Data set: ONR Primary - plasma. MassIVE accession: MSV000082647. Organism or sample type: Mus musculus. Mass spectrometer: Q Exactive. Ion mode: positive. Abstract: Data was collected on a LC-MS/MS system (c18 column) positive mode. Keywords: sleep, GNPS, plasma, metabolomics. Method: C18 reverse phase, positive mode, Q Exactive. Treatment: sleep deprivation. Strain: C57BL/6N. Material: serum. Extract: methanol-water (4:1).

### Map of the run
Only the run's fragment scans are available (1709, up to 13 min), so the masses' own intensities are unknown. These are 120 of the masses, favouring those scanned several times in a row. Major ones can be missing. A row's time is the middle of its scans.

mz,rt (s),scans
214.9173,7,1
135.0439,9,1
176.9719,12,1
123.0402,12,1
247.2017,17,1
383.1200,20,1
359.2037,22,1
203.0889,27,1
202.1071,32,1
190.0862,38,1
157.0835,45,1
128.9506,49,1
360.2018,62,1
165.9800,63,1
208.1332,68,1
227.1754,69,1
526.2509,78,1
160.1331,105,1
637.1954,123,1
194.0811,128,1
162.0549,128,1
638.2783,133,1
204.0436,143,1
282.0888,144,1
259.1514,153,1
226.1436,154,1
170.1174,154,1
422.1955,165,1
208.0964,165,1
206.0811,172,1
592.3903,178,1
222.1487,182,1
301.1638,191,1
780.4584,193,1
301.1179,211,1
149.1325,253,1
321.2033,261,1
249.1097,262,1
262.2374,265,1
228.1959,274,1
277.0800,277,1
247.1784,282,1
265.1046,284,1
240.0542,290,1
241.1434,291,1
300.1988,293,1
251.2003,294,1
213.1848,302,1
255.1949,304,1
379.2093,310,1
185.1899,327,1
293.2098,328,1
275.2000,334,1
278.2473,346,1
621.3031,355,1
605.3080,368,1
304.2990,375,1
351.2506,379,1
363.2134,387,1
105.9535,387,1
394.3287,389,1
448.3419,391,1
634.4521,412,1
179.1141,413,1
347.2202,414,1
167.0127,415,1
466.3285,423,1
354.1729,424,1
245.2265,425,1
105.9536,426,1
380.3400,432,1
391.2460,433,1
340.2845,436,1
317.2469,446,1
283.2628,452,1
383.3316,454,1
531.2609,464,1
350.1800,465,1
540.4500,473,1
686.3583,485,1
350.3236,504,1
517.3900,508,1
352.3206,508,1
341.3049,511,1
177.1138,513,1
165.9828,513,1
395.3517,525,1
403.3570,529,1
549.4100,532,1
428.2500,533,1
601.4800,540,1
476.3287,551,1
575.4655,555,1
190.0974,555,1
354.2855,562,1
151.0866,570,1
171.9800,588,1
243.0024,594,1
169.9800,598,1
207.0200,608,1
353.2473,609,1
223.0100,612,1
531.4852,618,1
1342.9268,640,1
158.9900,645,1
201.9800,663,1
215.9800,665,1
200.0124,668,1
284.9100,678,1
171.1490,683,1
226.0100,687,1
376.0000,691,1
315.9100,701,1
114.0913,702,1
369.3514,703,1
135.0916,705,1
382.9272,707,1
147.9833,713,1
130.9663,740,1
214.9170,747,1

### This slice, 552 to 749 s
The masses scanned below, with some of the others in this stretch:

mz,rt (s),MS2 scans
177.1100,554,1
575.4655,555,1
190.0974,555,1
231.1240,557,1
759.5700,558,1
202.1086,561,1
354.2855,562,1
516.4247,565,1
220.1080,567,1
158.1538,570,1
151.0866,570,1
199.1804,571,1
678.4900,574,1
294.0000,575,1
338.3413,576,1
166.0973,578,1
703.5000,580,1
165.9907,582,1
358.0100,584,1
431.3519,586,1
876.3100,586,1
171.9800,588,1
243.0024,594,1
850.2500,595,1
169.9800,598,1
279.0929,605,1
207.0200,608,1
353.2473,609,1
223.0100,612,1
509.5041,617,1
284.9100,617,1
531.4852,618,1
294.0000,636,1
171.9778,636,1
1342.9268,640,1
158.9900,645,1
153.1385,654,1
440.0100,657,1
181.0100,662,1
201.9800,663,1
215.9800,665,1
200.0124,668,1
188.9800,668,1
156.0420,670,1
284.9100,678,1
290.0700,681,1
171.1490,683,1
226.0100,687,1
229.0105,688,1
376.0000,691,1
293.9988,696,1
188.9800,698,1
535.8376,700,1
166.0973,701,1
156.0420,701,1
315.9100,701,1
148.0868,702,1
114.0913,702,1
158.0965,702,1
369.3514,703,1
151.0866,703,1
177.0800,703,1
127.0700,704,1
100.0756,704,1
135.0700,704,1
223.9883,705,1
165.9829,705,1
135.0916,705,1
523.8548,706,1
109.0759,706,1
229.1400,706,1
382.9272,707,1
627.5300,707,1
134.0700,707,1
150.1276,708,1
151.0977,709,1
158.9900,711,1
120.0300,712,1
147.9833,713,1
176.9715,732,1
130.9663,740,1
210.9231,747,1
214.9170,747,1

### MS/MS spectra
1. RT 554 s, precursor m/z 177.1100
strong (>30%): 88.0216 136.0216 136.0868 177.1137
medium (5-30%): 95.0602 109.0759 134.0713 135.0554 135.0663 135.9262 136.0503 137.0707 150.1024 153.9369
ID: Fragments with one fitting formula: 109.0759 C6H9N2+, 95.0602 C5H7N2+. No confident formula. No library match.

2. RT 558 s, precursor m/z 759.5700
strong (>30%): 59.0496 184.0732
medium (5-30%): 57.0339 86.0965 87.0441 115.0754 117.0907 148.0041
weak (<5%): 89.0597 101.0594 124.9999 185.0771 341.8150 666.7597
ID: Likely the lipid PC 34:2 (C42H80NO8P, [M+H]+). The selected precursor is its M+1 isotope peak. (p = 0.75)

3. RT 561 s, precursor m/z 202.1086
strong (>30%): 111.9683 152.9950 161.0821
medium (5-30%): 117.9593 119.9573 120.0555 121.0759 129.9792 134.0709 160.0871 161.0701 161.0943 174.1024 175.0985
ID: Best ion formula, uncertain: C10H12N5+. The call may need more than this one scan.

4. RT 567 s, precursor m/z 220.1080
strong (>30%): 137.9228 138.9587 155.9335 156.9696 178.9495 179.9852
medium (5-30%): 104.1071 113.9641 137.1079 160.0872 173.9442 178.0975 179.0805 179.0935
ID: Losses from the precursor: C2H2O to 178.0975. Fragments with one fitting formula: 160.0872 C9H10N3+, 137.1079 C8H13N2+, 104.1071 C5H14NO+. No confident formula. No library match.

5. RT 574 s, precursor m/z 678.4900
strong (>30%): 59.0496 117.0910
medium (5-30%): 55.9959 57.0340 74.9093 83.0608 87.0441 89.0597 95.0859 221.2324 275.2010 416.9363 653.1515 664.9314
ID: Best ion formula, uncertain: C37H69NNaO8+. Another ion of the same compound would help confirm this. (p = 0.88).
Peaks:
  275.2010 C18H27O2+
  117.0910 C6H13O2+
  95.0859 C7H11+
  87.0441 C4H7O2+
  59.0496 C3H7O+
  57.0340 C3H5O+

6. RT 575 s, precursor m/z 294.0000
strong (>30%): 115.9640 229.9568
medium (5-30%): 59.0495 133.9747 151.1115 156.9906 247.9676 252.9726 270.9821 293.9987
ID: Likely inorganic or metal-containing ion. (p = 0.80)

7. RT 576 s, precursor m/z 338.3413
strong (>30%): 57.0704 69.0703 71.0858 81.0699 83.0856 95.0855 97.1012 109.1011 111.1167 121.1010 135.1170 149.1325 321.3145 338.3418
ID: Ion C22H44NO+, likely [M+H]+ of C22H43NO; structure open. (p = 0.94). Class: Fatty Acyls.
Peaks:
  338.3418 C22H44NO+ (precursor)
  321.3145 C22H41O+ loss of NH3
  149.1325 C11H17+
  135.1170 C10H15+
  121.1010 C9H13+
  111.1167 C8H15+
  109.1011 C8H13+
  97.1012 C7H13+
  95.0855 C7H11+
  83.0856 C6H11+
  81.0699 C6H9+
  71.0858 C5H11+
  69.0703 C5H9+
  57.0704 C4H9+

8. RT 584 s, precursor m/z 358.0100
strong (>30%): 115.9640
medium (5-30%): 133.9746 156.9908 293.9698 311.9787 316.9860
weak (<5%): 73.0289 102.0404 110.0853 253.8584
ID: Likely inorganic or metal-containing ion. (p = 0.80)

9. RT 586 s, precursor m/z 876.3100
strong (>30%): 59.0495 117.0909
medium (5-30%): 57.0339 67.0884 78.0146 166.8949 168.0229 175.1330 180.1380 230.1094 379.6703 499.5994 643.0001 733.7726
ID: Fragments with one fitting formula: 117.0909 C6H13O2+, 59.0495 C3H7O+, 57.0339 C3H5O+. No confident formula. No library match.

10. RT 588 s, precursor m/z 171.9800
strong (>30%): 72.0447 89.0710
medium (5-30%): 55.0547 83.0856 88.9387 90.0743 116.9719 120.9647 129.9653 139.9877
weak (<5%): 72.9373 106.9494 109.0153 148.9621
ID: No confident formula. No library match.

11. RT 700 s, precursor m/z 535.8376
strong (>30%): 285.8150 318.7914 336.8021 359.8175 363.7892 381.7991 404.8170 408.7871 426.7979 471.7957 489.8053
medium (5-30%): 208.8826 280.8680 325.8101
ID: Likely inorganic or metal-containing ion. (p = 0.80)

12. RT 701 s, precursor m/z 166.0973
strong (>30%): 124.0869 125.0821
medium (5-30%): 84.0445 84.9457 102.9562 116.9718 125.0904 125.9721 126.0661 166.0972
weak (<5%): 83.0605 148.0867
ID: Ion C8H12N3O+, likely [M+H]+ of C8H11N3O; structure open. (p = 0.86).
Peaks:
  166.0972 C8H12N3O+ (precursor)
  148.0867 C8H10N3+ loss of H2O
  126.0661 C5H8N3O+ loss of C3H4
  124.0869 C6H10N3+ loss of C2H2O
  84.0445 C4H6NO+ loss of C4H6N2
  83.0605 C4H7N2+ loss of C4H5NO
Ranked candidates for C8H11N3O [M+H]+:
  N-(2,5-dimethylpyrimidin-4-yl)acetamide, CC(=O)Nc1nc(C)ncc1C (in silico) (0.09)
  CC(=O)Nc1cnc(C)nc1C (in silico) (0.04)
  CC(=O)Nc1nc(C)cnc1C (in silico) (0.04)
  other (0.83)

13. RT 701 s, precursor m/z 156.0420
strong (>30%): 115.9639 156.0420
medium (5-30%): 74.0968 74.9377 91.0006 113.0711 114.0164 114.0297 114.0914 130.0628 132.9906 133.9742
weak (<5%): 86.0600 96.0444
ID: Best ion formula, uncertain: C8H7NNaO+. Another ion of the same compound would help confirm this. Some main peaks are unassigned, so the spectrum may be mixed.

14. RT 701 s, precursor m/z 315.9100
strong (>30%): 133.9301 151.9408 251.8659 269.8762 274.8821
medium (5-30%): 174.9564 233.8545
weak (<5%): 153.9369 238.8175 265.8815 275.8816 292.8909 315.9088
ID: Likely inorganic or metal-containing ion. (p = 0.80)

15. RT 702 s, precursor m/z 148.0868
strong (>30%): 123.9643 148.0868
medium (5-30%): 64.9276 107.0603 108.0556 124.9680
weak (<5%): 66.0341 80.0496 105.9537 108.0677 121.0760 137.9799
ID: Ion C8H10N3+, likely [M+H]+ of C8H9N3; structure open.

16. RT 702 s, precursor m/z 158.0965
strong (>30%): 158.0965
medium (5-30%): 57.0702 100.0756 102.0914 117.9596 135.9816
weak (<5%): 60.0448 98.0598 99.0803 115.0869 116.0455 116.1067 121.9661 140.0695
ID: Likely inorganic or metal-containing ion. This scan alone may not settle the call. (p = 0.77)

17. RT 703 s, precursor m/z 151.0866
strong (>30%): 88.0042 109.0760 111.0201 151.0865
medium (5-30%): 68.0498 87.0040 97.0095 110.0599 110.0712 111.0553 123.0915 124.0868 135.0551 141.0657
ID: Best ion formula, uncertain: C8H11N2O+.

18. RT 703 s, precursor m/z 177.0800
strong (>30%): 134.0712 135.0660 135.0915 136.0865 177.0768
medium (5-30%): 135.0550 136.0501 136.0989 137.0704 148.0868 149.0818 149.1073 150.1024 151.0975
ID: No confident formula. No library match.

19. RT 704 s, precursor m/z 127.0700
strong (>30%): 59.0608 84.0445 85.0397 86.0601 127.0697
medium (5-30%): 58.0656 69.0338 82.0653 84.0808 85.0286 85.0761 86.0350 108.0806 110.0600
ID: No confident formula. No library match.

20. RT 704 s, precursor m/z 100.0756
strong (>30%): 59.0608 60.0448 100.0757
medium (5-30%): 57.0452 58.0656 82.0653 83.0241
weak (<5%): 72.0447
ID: Ion C5H10NO+, likely [M+H]+ of C5H9NO; structure open. (p = 0.86).
Peaks:
  100.0757 C5H10NO+ (precursor)
  82.0653 C5H8N+ loss of H2O
  60.0448 C2H6NO+ loss of C3H4
  58.0656 C3H8N+ loss of C2H2O
Ranked candidates for C5H9NO [M+H]+:
  N-[(Z)-prop-1-enyl]acetamide, CC=CNC(C)=O (0.07)
  N-prop-1-en-2-ylacetamide, C=C(C)NC(C)=O (0.05)
  other (0.88)

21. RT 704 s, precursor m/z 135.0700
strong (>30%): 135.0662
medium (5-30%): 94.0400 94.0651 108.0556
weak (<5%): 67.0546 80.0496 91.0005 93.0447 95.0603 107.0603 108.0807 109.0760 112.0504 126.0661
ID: Fragments with one fitting formula: 67.0546 C5H7+. No confident formula. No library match.

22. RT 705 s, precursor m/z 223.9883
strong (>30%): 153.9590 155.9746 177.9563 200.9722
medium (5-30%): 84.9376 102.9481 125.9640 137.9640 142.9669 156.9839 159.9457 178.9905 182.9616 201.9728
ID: Likely inorganic or metal-containing ion. (p = 0.80)

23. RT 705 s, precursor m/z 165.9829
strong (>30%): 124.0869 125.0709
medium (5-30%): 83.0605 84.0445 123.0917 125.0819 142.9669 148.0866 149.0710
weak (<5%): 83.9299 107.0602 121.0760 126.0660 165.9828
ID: No confident formula. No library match.

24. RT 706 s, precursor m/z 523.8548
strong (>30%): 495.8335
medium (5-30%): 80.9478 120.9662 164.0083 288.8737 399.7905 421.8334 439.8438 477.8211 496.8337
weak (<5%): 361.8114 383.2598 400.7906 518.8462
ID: Likely inorganic or metal-containing ion. (p = 0.80)

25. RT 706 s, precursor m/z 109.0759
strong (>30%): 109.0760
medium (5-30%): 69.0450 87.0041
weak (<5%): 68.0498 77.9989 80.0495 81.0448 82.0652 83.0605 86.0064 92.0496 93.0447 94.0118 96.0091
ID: Ion C6H9N2+, likely [M+H]+ of C6H8N2; structure open.

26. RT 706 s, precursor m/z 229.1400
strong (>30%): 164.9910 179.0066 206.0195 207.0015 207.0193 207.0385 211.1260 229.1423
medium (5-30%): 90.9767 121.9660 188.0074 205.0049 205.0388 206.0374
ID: No confident formula. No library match.

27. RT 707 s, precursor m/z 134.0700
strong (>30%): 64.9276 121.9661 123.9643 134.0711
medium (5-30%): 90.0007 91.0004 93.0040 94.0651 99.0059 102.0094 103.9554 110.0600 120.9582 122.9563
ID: No confident formula. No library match.

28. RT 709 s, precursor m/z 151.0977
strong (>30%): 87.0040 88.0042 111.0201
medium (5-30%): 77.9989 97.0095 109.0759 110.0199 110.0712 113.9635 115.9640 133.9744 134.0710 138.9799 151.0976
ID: Best ion formula, uncertain: C7H11N4+. Some main peaks are unassigned, so the spectrum may be mixed.

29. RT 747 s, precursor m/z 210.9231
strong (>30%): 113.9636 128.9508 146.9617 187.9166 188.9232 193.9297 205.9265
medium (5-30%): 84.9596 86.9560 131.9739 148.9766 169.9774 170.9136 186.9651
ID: Likely inorganic or metal-containing ion. (p = 0.65)

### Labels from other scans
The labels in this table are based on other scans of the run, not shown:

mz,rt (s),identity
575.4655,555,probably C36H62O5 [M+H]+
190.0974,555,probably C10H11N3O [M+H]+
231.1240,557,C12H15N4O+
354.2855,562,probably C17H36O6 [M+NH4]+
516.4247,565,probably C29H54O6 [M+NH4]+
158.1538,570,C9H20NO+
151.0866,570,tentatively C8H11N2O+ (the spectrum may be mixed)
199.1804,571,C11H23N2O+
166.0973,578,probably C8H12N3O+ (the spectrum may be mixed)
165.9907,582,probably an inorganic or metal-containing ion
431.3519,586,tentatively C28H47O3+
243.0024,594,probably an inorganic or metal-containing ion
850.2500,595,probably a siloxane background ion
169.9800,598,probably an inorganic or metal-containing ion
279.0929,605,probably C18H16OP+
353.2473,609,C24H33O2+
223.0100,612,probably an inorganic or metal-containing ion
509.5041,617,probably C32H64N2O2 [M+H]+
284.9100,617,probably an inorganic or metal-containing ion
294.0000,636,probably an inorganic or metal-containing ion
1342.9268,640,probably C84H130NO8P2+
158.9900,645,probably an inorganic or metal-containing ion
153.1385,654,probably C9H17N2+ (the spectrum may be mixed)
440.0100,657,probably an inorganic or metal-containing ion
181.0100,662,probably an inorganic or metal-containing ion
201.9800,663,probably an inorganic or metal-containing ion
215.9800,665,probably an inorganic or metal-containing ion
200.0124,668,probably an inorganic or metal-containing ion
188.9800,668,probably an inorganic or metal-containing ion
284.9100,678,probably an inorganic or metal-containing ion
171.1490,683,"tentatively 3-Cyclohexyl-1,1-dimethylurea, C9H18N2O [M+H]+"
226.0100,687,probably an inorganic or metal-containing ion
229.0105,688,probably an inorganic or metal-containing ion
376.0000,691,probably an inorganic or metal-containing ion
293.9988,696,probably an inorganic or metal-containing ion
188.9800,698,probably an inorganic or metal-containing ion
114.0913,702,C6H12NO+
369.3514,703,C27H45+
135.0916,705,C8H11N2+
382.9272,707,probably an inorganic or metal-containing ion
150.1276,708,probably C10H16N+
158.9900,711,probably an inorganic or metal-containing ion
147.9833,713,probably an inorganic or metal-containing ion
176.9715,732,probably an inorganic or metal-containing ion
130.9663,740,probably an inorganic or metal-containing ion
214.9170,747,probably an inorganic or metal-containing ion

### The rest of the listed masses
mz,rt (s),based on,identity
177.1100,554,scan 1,unknown
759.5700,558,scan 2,perhaps an isotope peak of C42H81NO8P+
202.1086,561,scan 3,tentatively C10H12N5+
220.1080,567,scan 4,unknown
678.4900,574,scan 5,tentatively C37H69NNaO8+
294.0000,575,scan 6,probably an inorganic or metal-containing ion
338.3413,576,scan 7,probably C22H43NO [M+H]+
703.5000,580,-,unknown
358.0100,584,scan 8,probably an inorganic or metal-containing ion
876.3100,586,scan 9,unknown
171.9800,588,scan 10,unknown
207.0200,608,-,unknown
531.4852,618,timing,probably [M+Na]+ of the molecule that gives 509.5041 (C32H64N2O2)
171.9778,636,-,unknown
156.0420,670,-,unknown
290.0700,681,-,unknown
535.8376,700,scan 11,probably an inorganic or metal-containing ion
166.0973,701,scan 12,probably C8H11N3O [M+H]+
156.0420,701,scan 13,tentatively C8H7NNaO+ (the spectrum may be mixed)
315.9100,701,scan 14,probably an inorganic or metal-containing ion
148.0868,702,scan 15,probably C8H9N3 [M+H]+
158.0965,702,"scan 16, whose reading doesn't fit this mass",unknown
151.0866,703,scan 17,tentatively C8H11N2O+
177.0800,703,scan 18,unknown
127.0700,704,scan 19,unknown
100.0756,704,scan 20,probably C5H9NO [M+H]+
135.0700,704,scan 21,unknown
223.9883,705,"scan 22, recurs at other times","probably an inorganic or metal-containing ion (perhaps background, or a peak's tail)"
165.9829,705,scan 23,unknown
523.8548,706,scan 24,probably an inorganic or metal-containing ion
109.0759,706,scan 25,probably C6H8N2 [M+H]+
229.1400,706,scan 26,unknown
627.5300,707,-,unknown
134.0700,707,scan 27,unknown
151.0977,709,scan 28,tentatively C7H11N4+ (the spectrum may be mixed)
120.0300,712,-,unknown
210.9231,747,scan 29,probably an inorganic or metal-containing ion

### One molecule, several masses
- At 617 s, 2 masses probably come from one molecule, C32H64N2O2: 509.5041 [M+H]+ and 531.4852 [M+Na]+.